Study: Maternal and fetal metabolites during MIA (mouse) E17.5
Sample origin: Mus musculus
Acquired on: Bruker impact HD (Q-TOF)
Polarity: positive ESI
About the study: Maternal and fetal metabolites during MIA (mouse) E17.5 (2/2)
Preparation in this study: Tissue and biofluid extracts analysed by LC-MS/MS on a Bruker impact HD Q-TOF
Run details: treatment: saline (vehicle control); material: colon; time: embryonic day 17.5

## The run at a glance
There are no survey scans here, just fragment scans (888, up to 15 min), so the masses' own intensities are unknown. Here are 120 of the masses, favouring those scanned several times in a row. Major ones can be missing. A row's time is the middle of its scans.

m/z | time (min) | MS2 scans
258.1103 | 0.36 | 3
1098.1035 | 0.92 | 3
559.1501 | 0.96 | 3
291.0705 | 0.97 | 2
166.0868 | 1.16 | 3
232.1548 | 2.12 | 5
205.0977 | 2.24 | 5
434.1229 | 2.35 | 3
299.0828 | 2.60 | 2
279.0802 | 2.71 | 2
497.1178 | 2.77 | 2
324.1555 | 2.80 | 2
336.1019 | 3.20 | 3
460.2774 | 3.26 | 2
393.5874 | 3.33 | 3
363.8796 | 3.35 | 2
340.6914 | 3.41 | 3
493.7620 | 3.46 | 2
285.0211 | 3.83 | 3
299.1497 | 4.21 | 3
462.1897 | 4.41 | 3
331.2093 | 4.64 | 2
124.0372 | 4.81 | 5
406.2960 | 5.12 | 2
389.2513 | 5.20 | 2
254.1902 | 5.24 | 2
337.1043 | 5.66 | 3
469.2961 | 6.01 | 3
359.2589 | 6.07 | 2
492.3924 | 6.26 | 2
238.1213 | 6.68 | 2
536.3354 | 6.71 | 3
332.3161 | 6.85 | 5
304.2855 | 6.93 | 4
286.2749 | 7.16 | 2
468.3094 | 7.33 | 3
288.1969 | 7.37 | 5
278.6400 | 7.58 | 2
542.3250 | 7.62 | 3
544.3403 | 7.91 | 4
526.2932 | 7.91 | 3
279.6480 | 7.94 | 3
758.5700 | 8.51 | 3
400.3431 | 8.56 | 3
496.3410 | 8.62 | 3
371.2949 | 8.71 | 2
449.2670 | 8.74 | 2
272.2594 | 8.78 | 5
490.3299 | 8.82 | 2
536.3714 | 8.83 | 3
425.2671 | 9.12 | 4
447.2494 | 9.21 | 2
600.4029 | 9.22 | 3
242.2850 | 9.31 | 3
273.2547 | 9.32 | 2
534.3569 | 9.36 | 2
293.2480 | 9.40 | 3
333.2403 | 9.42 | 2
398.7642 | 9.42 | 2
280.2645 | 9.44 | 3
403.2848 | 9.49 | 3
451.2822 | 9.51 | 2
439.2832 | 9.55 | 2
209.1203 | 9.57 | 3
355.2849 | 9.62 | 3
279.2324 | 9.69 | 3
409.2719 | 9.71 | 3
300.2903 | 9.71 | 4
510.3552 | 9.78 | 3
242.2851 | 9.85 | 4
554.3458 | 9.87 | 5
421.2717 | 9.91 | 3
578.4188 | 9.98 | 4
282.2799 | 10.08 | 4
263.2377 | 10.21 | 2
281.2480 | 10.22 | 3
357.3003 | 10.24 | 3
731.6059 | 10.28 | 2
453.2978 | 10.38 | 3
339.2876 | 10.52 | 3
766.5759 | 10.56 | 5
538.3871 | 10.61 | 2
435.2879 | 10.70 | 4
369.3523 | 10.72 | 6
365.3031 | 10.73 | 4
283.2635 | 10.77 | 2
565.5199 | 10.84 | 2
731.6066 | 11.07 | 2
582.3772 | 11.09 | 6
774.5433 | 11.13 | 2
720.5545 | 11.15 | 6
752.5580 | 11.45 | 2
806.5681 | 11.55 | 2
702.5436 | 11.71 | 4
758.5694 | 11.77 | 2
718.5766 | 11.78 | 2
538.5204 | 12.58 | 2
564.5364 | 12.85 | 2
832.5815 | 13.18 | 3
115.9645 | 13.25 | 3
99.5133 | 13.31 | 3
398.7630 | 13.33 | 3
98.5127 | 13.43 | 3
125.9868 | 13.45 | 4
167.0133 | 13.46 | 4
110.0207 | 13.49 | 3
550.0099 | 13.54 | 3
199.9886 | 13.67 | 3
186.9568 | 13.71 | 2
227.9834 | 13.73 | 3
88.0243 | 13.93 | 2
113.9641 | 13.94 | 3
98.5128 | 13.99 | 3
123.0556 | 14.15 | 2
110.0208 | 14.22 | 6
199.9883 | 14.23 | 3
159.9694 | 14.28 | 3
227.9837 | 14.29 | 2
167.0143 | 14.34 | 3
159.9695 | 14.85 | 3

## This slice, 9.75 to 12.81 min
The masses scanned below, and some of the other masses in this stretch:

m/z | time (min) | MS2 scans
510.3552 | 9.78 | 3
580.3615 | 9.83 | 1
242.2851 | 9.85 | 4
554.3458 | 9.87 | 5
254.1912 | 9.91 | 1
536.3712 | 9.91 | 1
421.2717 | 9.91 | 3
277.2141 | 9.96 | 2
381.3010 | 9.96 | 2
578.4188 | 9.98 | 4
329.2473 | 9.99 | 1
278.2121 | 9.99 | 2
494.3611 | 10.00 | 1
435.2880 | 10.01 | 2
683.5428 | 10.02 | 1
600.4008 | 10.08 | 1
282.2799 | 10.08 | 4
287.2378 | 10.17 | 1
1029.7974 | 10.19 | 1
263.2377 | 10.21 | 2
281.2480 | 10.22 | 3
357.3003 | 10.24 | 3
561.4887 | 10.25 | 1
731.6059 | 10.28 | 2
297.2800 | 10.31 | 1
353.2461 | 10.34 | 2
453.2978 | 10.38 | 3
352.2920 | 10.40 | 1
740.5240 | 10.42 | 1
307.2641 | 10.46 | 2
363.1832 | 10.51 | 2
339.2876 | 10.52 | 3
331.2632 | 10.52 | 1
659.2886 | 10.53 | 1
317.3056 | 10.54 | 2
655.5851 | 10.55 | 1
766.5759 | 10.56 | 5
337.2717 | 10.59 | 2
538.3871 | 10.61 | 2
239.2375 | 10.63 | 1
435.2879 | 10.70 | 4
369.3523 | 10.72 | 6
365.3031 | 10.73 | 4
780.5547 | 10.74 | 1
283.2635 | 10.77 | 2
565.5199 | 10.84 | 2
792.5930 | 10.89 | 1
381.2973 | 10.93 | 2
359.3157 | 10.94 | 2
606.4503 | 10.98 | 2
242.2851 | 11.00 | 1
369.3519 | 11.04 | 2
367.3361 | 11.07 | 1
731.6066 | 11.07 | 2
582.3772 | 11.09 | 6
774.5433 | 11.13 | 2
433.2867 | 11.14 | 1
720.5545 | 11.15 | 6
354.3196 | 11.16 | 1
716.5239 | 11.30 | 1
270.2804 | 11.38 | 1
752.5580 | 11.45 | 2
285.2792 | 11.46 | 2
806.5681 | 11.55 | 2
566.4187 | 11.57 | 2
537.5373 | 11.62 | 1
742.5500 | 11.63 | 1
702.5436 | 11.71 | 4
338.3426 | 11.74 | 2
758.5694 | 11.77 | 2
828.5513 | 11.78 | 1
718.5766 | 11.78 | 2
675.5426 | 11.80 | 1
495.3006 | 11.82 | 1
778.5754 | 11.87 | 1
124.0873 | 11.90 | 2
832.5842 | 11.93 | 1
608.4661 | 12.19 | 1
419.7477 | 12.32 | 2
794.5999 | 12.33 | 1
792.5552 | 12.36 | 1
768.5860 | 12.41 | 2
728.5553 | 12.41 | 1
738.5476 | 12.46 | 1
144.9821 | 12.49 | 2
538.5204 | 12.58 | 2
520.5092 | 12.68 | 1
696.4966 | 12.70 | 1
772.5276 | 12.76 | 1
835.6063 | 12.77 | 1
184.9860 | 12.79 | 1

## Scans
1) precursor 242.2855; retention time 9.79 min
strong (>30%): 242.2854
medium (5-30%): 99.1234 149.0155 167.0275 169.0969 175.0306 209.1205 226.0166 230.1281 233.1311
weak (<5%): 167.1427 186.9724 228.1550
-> Ion formula probably C16H36N+. This scan alone may not settle the call.

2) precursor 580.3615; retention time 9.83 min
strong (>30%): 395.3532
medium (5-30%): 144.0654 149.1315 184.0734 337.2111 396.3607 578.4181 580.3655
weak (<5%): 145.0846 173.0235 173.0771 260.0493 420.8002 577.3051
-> Likely the lipid LPS 22:1 (C28H54NO9P, [M+H]+).
Peak formulas, by exact mass: 580.3655 = precursor; 395.3532 = C25H47O3+ (loss of C3H8NO6P); 184.0734 = C5H15NO4P+; 144.0654 = C6H10NO3+

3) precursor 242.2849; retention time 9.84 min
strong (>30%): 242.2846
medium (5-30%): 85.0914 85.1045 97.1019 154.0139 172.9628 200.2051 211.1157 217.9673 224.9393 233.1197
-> Composition C16H36N+; not identified further.

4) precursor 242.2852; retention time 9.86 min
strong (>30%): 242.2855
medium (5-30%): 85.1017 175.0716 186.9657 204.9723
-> Ion formula probably C16H36N+.

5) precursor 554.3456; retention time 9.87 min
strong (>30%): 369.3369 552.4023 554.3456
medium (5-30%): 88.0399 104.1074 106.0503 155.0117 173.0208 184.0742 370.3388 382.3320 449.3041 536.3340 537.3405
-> [M+H]+ of LPS 20:0, C26H52NO9P.
Peak formulas, by exact mass: 554.3456 = precursor; 449.3041 = C23H46O6P+ (loss of C3H7NO3); 382.3320 = C23H44NO3+ (loss of C3H9O6P); 369.3369 = C23H45O3+ (loss of C3H8NO6P); 184.0742 = C5H15NO4P+; 173.0208 = C3H10O6P+; 155.0117 = C3H8O5P+; 106.0503 = C3H8NO3+; 104.1074 = C5H14NO+; 88.0399 = C3H6NO2+

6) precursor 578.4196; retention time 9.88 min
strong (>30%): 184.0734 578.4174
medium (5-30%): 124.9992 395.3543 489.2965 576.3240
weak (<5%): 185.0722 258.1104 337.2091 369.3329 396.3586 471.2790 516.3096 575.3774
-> Likely the lipid PC O-22:1 (C30H60NO7P, [M+H]+).
Peak formulas, by exact mass: 578.4174 = precursor; 395.3543 = C25H47O3+ (loss of C5H14NO4P); 184.0734 = C5H15NO4P+

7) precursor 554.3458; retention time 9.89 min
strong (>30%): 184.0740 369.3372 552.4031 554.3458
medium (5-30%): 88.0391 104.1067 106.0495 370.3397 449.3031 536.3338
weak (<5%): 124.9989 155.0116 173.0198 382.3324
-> Composition C26H53NO9P+; not identified further. Class: Glycerophospholipids.
Peak formulas, by exact mass: 554.3458 = precursor; 449.3031 = C23H46O6P+ (loss of C3H7NO3); 382.3324 = C23H44NO3+ (loss of C3H9O6P); 369.3372 = C23H45O3+ (loss of C3H8NO6P); 184.0740 = C5H15NO4P+; 106.0495 = C3H8NO3+; 104.1067 = C5H14NO+; 88.0391 = C3H6NO2+

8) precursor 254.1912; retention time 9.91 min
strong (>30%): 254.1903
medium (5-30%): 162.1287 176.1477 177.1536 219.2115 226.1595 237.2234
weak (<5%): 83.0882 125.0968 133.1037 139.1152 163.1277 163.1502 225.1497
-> Ion formula probably C18H24N+. This scan alone may not settle the call.

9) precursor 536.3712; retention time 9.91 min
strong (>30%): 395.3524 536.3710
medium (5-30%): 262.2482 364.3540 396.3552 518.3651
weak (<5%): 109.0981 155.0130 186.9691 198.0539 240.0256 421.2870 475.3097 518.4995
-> LPE 22:1, C27H54NO7P, [M+H]+; lysophosphatidylethanolamine by its class-specific fragments.
Peak formulas, by exact mass: 536.3710 = precursor; 421.2870 = C25H42O3P+; 395.3524 = C25H47O3+ (loss of C2H8NO4P); 198.0539 = C5H13NO5P+

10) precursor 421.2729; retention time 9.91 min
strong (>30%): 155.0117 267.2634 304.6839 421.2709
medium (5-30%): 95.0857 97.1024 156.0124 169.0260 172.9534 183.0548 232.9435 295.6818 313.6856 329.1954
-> By mass alone: 95.0857 C7H11+.

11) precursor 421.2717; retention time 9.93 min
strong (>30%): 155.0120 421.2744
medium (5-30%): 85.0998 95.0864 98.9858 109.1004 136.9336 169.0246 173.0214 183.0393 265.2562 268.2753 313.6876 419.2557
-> By mass alone: 169.0246 C6H5N2O4+, 95.0864 C7H11+.

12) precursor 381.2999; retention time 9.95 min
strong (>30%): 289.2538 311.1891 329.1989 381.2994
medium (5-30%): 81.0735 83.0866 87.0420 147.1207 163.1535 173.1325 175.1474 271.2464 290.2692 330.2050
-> Ion formula probably C23H41O4+. Much of the strong signal is not assigned to this ion.

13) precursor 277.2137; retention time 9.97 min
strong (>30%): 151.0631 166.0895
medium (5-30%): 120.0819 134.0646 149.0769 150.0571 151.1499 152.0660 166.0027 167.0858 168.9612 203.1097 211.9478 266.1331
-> Composition C16H30NaO2+; not identified further. This ion alone may not settle the call. Much of the strong signal is not assigned to this ion.

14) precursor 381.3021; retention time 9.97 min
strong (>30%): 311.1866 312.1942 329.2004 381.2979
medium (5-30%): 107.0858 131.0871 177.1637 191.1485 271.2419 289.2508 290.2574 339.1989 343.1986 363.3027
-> Ion formula probably C23H41O4+. This scan alone may not settle the call. Much of the strong signal is not assigned to this ion.

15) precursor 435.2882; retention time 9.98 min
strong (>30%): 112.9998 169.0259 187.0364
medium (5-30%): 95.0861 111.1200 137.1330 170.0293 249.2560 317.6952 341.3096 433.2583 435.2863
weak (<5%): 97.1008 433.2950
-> By mass alone: 137.1330 C10H17+, 95.0861 C7H11+.

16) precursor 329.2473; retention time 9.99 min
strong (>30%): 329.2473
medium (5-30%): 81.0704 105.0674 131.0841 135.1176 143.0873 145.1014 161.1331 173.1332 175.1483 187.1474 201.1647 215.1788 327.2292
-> Composition C22H33O2+; not identified further.
Peak formulas, by exact mass: 329.2473 = precursor; 201.1647 = C15H21+ (loss of C7H12O2); 175.1483 = C13H19+ (loss of C9H14O2); 173.1332 = C13H17+ (loss of C9H16O2); 161.1331 = C12H17+ (loss of C10H16O2); 145.1014 = C11H13+ (loss of C11H20O2); 135.1176 = C10H15+ (loss of C12H18O2); 81.0704 = C6H9+

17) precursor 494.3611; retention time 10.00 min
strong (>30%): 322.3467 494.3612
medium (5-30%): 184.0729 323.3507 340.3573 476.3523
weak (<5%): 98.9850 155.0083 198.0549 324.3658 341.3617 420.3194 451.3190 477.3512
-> Composition C25H53NO6P+; not identified further.

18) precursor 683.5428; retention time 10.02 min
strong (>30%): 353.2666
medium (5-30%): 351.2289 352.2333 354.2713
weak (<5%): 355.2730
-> Composition C38H76NaO8+; not identified further.
Peak formulas, by exact mass: 353.2666 = C19H38NaO4+

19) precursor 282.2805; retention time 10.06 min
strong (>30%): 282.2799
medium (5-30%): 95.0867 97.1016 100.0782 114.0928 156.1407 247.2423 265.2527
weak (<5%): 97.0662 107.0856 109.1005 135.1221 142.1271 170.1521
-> Composition C18H36NO+; not identified further.

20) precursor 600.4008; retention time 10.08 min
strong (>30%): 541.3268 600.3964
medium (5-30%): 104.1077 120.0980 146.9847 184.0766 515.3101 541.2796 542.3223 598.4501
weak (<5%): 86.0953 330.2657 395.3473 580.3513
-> By mass alone: 104.1077 C5H14NO+. Commonly read as 104.1077 (choline), though other structures fit.

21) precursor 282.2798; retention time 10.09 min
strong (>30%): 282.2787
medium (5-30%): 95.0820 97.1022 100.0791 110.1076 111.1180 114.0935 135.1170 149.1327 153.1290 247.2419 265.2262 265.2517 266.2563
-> Composition C18H36NO+; not identified further.

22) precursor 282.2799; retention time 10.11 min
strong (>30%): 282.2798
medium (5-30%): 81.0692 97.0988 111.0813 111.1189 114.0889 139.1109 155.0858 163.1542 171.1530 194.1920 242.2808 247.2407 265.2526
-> Ion formula probably C18H36NO+.

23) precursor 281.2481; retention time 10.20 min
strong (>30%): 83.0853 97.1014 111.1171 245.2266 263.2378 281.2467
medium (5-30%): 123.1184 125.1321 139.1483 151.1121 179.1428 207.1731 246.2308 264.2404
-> Likely formula C18H32O2 ([M+H]+, ion C18H33O2+). Class: Fatty Acyls.
Peak formulas, by exact mass: 281.2467 = precursor; 263.2378 = C18H31O+ (loss of H2O); 245.2266 = C18H29+ (loss of 2 H2O); 179.1428 = C12H19O+ (loss of C6H14O); 151.1121 = C10H15O+ (loss of C8H18O); 139.1483 = C10H19+ (loss of C8H14O2); 125.1321 = C9H17+ (loss of C9H16O2); 111.1171 = C8H15+ (loss of C10H18O2); 97.1014 = C7H13+ (loss of C11H20O2); 83.0853 = C6H11+ (loss of C12H22O2)

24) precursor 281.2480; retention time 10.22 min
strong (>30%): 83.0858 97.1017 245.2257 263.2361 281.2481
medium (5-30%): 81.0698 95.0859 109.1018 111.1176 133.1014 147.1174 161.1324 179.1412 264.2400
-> Composition C18H33O2+; not identified further. This scan alone may not settle the call.

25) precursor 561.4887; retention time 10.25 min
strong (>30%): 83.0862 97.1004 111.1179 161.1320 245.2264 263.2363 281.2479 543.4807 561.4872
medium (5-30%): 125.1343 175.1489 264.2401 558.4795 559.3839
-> Elutes with scan 23, and together they fit one molecule, C18H32O2, as [M+H]+ there and [2M+H]+ here. So this ion is probably C36H65O4+.

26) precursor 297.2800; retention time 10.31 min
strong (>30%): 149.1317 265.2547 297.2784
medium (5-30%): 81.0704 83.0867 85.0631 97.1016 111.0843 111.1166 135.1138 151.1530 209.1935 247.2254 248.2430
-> Ion formula probably C19H37O2+.

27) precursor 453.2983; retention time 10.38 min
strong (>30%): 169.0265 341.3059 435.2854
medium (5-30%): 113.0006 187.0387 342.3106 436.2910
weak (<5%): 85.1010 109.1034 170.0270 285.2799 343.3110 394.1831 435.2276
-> A weak lead: LPA 19:0, C22H45O7P, [M+H]+. This ion alone may not settle the call.
Peak formulas, by exact mass: 341.3059 = C21H41O3+ (loss of CH5O4P); 169.0265 = C4H10O5P+; 113.0006 = CH6O4P+

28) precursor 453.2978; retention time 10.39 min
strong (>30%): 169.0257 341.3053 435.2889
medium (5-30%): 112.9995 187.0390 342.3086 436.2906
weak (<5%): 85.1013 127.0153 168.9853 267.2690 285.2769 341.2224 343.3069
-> Tentatively CCCCCCCCCCCCCCCCCC(=O)OCC(O)COP(=O)(O)OC or a related isomer (C22H45O7P, [M+H]+). Class: Glycerophospholipids.
Peak formulas, by exact mass: 435.2889 = C22H44O6P+ (loss of H2O); 341.3053 = C21H41O3+ (loss of CH5O4P); 169.0257 = C4H10O5P+; 112.9995 = CH6O4P+
Chance of each structure for C22H45O7P [M+H]+: 0.38 CCCCCCCCCCCCCCCCCC(=O)OCC(O)COP(=O)(O)OC; 0.03 CCCCCCCCCCCCCCCCCC(=O)OC(CO)COP(=O)(O)OC (in silico); 0.59 none of these

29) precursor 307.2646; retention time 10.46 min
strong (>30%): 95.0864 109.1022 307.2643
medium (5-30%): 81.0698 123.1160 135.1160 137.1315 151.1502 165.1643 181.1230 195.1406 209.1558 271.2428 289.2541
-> Likely formula C20H34O2 ([M+H]+, ion C20H35O2+).
Peak formulas, by exact mass: 307.2643 = precursor; 289.2541 = C20H33O+ (loss of H2O); 271.2428 = C20H31+ (loss of 2 H2O); 181.1230 = C11H17O2+ (loss of C9H18); 165.1643 = C12H21+ (loss of C8H14O2); 109.1022 = C8H13+ (loss of C12H22O2); 95.0864 = C7H11+; 81.0698 = C6H9+

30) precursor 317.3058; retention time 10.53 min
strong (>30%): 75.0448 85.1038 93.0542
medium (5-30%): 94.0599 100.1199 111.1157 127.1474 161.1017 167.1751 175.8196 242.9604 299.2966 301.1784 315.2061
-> A weak lead: MG O-16:0, C19H40O3, [M+H]+.
Peak formulas, by exact mass: 299.2966 = C19H39O2+ (loss of H2O); 93.0542 = C3H9O3+; 75.0448 = C3H7O2+

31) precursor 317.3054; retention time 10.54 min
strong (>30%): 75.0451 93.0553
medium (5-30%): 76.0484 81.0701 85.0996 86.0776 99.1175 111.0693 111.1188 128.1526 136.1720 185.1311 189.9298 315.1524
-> A weak lead: MG O-16:0, C19H40O3, [M+H]+. This scan alone may not settle the call.
Peak formulas, by exact mass: 99.1175 = C7H15+; 93.0553 = C3H9O3+; 81.0701 = C6H9+; 75.0451 = C3H7O2+

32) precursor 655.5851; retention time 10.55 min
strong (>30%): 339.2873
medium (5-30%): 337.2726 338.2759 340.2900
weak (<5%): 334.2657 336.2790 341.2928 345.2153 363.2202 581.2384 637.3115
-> Appears at about the same time as scan 30, and together they fit one molecule, C19H40O3, as [M+H]+ there and [2M+Na]+ here. So this ion is probably C38H80NaO6+.
Peak formulas, by exact mass: 339.2873 = C19H40NaO3+

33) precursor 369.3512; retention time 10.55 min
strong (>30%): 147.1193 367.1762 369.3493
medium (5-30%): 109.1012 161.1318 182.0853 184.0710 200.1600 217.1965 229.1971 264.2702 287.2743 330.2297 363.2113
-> By mass alone: 109.1012 C8H13+.

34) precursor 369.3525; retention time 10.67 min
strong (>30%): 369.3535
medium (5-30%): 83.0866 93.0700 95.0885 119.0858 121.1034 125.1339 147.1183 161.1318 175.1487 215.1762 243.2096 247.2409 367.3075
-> Composition C27H45+; not identified further.

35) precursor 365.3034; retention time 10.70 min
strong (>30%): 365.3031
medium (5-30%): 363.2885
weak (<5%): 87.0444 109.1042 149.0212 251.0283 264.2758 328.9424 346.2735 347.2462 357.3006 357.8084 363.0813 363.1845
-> By mass alone: 87.0444 C4H7O2+.

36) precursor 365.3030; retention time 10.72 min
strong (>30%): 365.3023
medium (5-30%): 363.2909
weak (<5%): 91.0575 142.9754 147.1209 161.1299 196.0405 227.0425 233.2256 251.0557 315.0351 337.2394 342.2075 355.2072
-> No annotation.

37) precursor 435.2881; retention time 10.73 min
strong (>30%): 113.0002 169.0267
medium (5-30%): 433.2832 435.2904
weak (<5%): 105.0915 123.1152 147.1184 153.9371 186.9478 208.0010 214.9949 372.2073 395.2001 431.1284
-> Tentative formulas, best first: C22H44O6P+, score 0.23.

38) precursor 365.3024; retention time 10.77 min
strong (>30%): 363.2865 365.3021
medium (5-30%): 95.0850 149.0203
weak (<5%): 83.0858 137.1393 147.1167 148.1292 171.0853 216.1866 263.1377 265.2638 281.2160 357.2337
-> Tentative formulas, best first: C18H41N2O5+, score 0.10.

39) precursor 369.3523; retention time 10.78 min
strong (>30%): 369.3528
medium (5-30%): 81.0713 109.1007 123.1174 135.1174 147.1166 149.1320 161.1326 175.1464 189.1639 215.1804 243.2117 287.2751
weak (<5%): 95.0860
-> Tentatively Cholesterol, CC(C)CCCC(C)C1CCC2C3CC=C4CC(O)CCC4(C)C3CCC12C or a related isomer (C27H46O, [M+H-H2O]+). Class: Steroids and steroid derivatives.
Peak formulas, by exact mass: 369.3528 = precursor; 287.2751 = C21H35+ (loss of C6H10); 243.2117 = C18H27+ (loss of C9H18); 215.1804 = C16H23+ (loss of C11H22); 189.1639 = C14H21+ (loss of C13H24); 161.1326 = C12H17+; 149.1320 = C11H17+; 147.1166 = C11H15+; 135.1174 = C10H15+; 123.1174 = C9H15+; 109.1007 = C8H13+; 95.0860 = C7H11+
Chance of each structure for C27H46O [M+H-H2O]+: 0.30 Cholesterol, CC(C)CCCC(C)C1CCC2C3CC=C4CC(O)CCC4(C)C3CCC12C; 0.70 none of these

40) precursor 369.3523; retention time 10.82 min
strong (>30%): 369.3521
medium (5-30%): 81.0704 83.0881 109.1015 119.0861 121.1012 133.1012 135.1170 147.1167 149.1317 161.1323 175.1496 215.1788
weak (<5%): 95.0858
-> Tentatively Cholesterol, CC(C)CCCC(C)C1CCC2C3CC=C4CC(O)CCC4(C)C3CCC12C or a related isomer (C27H46O, [M+H-H2O]+). Class: Steroids and steroid derivatives.
Peak formulas, by exact mass: 369.3521 = precursor; 175.1496 = C13H19+ (loss of C14H26); 161.1323 = C12H17+; 147.1167 = C11H15+; 135.1170 = C10H15+; 133.1012 = C10H13+; 121.1012 = C9H13+; 119.0861 = C9H11+; 109.1015 = C8H13+; 95.0858 = C7H11+; 81.0704 = C6H9+
Chance of each structure for C27H46O [M+H-H2O]+: 0.30 Cholesterol, CC(C)CCCC(C)C1CCC2C3CC=C4CC(O)CCC4(C)C3CCC12C; 0.70 none of these

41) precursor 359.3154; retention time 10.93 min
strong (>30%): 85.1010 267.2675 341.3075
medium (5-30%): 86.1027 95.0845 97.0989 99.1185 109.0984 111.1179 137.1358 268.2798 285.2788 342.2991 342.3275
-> A weak lead: MG 18:0, C21H42O4, [M+H]+.
Peak formulas, by exact mass: 341.3075 = C21H41O3+ (loss of H2O); 285.2788 = C18H37O2+ (loss of C3H6O2); 111.1179 = C8H15+; 85.1010 = C6H13+

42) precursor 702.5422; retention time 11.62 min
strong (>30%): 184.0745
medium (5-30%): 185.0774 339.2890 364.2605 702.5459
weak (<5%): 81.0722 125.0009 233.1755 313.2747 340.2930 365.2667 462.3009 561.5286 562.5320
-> Composition C39H77NO7P+; not identified further. Class: Glycerophospholipids.
Peak formulas, by exact mass: 702.5459 = precursor; 184.0745 = C5H15NO4P+; 125.0009 = C2H6O4P+

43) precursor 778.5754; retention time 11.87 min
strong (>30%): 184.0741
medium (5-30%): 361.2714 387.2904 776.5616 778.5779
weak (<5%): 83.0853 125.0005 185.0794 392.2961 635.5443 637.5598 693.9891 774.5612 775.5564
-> Ion formula probably C45H81NO7P+. Class: Glycerophospholipids.
Peak formulas, by exact mass: 778.5779 = precursor; 637.5598 = C43H73O3+ (loss of C2H8NO4P); 635.5443 = C43H71O3+; 392.2961 = C27H38NO+; 387.2904 = C25H39O3+; 184.0741 = C5H15NO4P+

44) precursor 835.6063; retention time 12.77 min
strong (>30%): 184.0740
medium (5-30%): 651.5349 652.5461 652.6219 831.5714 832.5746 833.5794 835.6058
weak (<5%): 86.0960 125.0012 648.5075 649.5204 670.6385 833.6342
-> Likely the lipid PC 40:6 (C48H84NO8P, [M+H]+). The selected precursor is its M+1 isotope peak.

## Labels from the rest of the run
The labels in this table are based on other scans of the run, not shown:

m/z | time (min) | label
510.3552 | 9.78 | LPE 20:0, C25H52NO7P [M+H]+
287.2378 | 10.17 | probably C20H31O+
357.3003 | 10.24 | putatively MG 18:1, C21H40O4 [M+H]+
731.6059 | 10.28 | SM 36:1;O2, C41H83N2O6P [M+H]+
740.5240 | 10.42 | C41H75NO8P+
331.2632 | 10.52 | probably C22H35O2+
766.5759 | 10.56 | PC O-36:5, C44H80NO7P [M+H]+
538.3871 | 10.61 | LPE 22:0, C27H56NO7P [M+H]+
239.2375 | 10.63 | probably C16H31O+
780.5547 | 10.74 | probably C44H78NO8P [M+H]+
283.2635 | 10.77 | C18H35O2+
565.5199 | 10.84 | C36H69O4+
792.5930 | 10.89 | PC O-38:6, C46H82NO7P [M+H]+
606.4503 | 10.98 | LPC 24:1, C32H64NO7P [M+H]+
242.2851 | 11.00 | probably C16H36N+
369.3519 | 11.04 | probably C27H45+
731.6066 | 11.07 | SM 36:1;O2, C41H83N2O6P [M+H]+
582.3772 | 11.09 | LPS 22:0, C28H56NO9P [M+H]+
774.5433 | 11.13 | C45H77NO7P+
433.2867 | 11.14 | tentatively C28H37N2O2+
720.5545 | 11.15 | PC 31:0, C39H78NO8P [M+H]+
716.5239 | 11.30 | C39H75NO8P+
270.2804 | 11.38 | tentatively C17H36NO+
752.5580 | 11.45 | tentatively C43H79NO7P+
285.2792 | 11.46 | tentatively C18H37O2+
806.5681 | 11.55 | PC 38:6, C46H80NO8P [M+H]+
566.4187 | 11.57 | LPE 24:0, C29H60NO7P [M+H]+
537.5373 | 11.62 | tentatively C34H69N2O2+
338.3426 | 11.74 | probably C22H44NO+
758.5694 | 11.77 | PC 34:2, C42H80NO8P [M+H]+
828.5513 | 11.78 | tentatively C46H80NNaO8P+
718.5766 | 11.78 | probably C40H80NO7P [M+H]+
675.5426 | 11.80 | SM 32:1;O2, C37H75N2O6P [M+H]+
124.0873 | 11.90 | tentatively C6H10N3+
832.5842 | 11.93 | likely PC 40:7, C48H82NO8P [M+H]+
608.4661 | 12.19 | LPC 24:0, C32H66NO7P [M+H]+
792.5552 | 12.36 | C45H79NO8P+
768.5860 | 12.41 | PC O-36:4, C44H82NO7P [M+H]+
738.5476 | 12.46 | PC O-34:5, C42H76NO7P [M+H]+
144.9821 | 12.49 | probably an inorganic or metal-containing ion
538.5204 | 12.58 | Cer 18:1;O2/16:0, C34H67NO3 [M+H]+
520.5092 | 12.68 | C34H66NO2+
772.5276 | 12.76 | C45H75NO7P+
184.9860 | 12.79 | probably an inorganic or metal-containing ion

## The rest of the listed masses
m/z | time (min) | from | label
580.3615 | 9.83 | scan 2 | likely LPS 22:1, C28H54NO9P [M+H]+
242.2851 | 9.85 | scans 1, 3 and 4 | tentatively C16H36N+
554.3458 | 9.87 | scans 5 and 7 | LPS 20:0, C26H52NO9P [M+H]+
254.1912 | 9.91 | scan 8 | tentatively C18H24N+
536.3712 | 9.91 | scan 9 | LPE 22:1, C27H54NO7P [M+H]+
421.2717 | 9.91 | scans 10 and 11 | unlabelled
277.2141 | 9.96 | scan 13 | probably C16H30NaO2+ (the spectrum may be mixed)
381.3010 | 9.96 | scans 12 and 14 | tentatively C23H41O4+ (the spectrum may be mixed)
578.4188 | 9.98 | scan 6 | likely PC O-22:1, C30H60NO7P [M+H]+
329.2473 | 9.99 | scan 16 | C22H33O2+
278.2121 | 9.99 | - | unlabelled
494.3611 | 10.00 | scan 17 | probably C25H53NO6P+
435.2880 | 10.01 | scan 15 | unlabelled
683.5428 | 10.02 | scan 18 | C38H76NaO8+
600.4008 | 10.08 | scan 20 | unlabelled
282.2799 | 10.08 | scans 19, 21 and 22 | probably C18H36NO+
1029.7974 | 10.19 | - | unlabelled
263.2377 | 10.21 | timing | probably [M+H-H2O]+ of the molecule that gives 281.2480 (C18H32O2)
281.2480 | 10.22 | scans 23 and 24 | probably C18H32O2 [M+H]+
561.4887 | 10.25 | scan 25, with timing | probably [2M+H]+ of the molecule that gives 281.2480 (C18H32O2)
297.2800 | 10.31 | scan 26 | tentatively C19H37O2+
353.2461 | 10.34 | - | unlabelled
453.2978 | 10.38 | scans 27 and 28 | tentatively LPA 19:0, C22H45O7P [M+H]+
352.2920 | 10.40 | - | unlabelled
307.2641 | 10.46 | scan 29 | probably C20H34O2 [M+H]+
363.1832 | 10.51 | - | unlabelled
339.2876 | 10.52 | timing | probably [M+Na]+ of the molecule that gives 317.3056 (tentatively MG O-16:0)
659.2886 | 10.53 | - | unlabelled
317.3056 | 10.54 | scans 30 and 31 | tentatively MG O-16:0, C19H40O3 [M+H]+
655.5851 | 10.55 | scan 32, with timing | probably [2M+Na]+ of the molecule that gives 317.3056 (tentatively MG O-16:0)
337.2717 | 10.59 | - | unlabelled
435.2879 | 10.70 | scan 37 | unlabelled
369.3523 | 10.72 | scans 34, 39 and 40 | tentatively Cholesterol or an isomer, C27H46O [M+H-H2O]+
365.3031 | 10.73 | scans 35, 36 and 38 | unlabelled
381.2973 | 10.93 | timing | probably [M+Na]+ of the molecule that gives 359.3157 (tentatively MG 18:0)
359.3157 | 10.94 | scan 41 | tentatively MG 18:0, C21H42O4 [M+H]+
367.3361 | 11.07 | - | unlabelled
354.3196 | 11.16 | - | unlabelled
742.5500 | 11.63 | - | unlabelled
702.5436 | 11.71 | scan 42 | C39H77NO7P+
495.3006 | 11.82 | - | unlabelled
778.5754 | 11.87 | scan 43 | tentatively C45H81NO7P+
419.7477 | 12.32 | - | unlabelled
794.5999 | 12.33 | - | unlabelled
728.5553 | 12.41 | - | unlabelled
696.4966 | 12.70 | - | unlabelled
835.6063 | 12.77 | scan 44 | perhaps an isotope peak of C48H85NO8P+

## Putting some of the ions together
- At 10.22 min, 3 masses probably come from one molecule, C18H32O2: 281.2480 [M+H]+, 263.2377 [M+H-H2O]+ and 561.4887 [2M+H]+.
- At 10.54 min, 3 masses probably come from one molecule, tentatively MG O-16:0 (C19H40O3): 317.3056 [M+H]+, 339.2876 [M+Na]+ and 655.5851 [2M+Na]+.
- At 10.94 min, 2 masses probably come from one molecule, tentatively MG 18:0 (C21H42O4): 359.3157 [M+H]+ and 381.2973 [M+Na]+.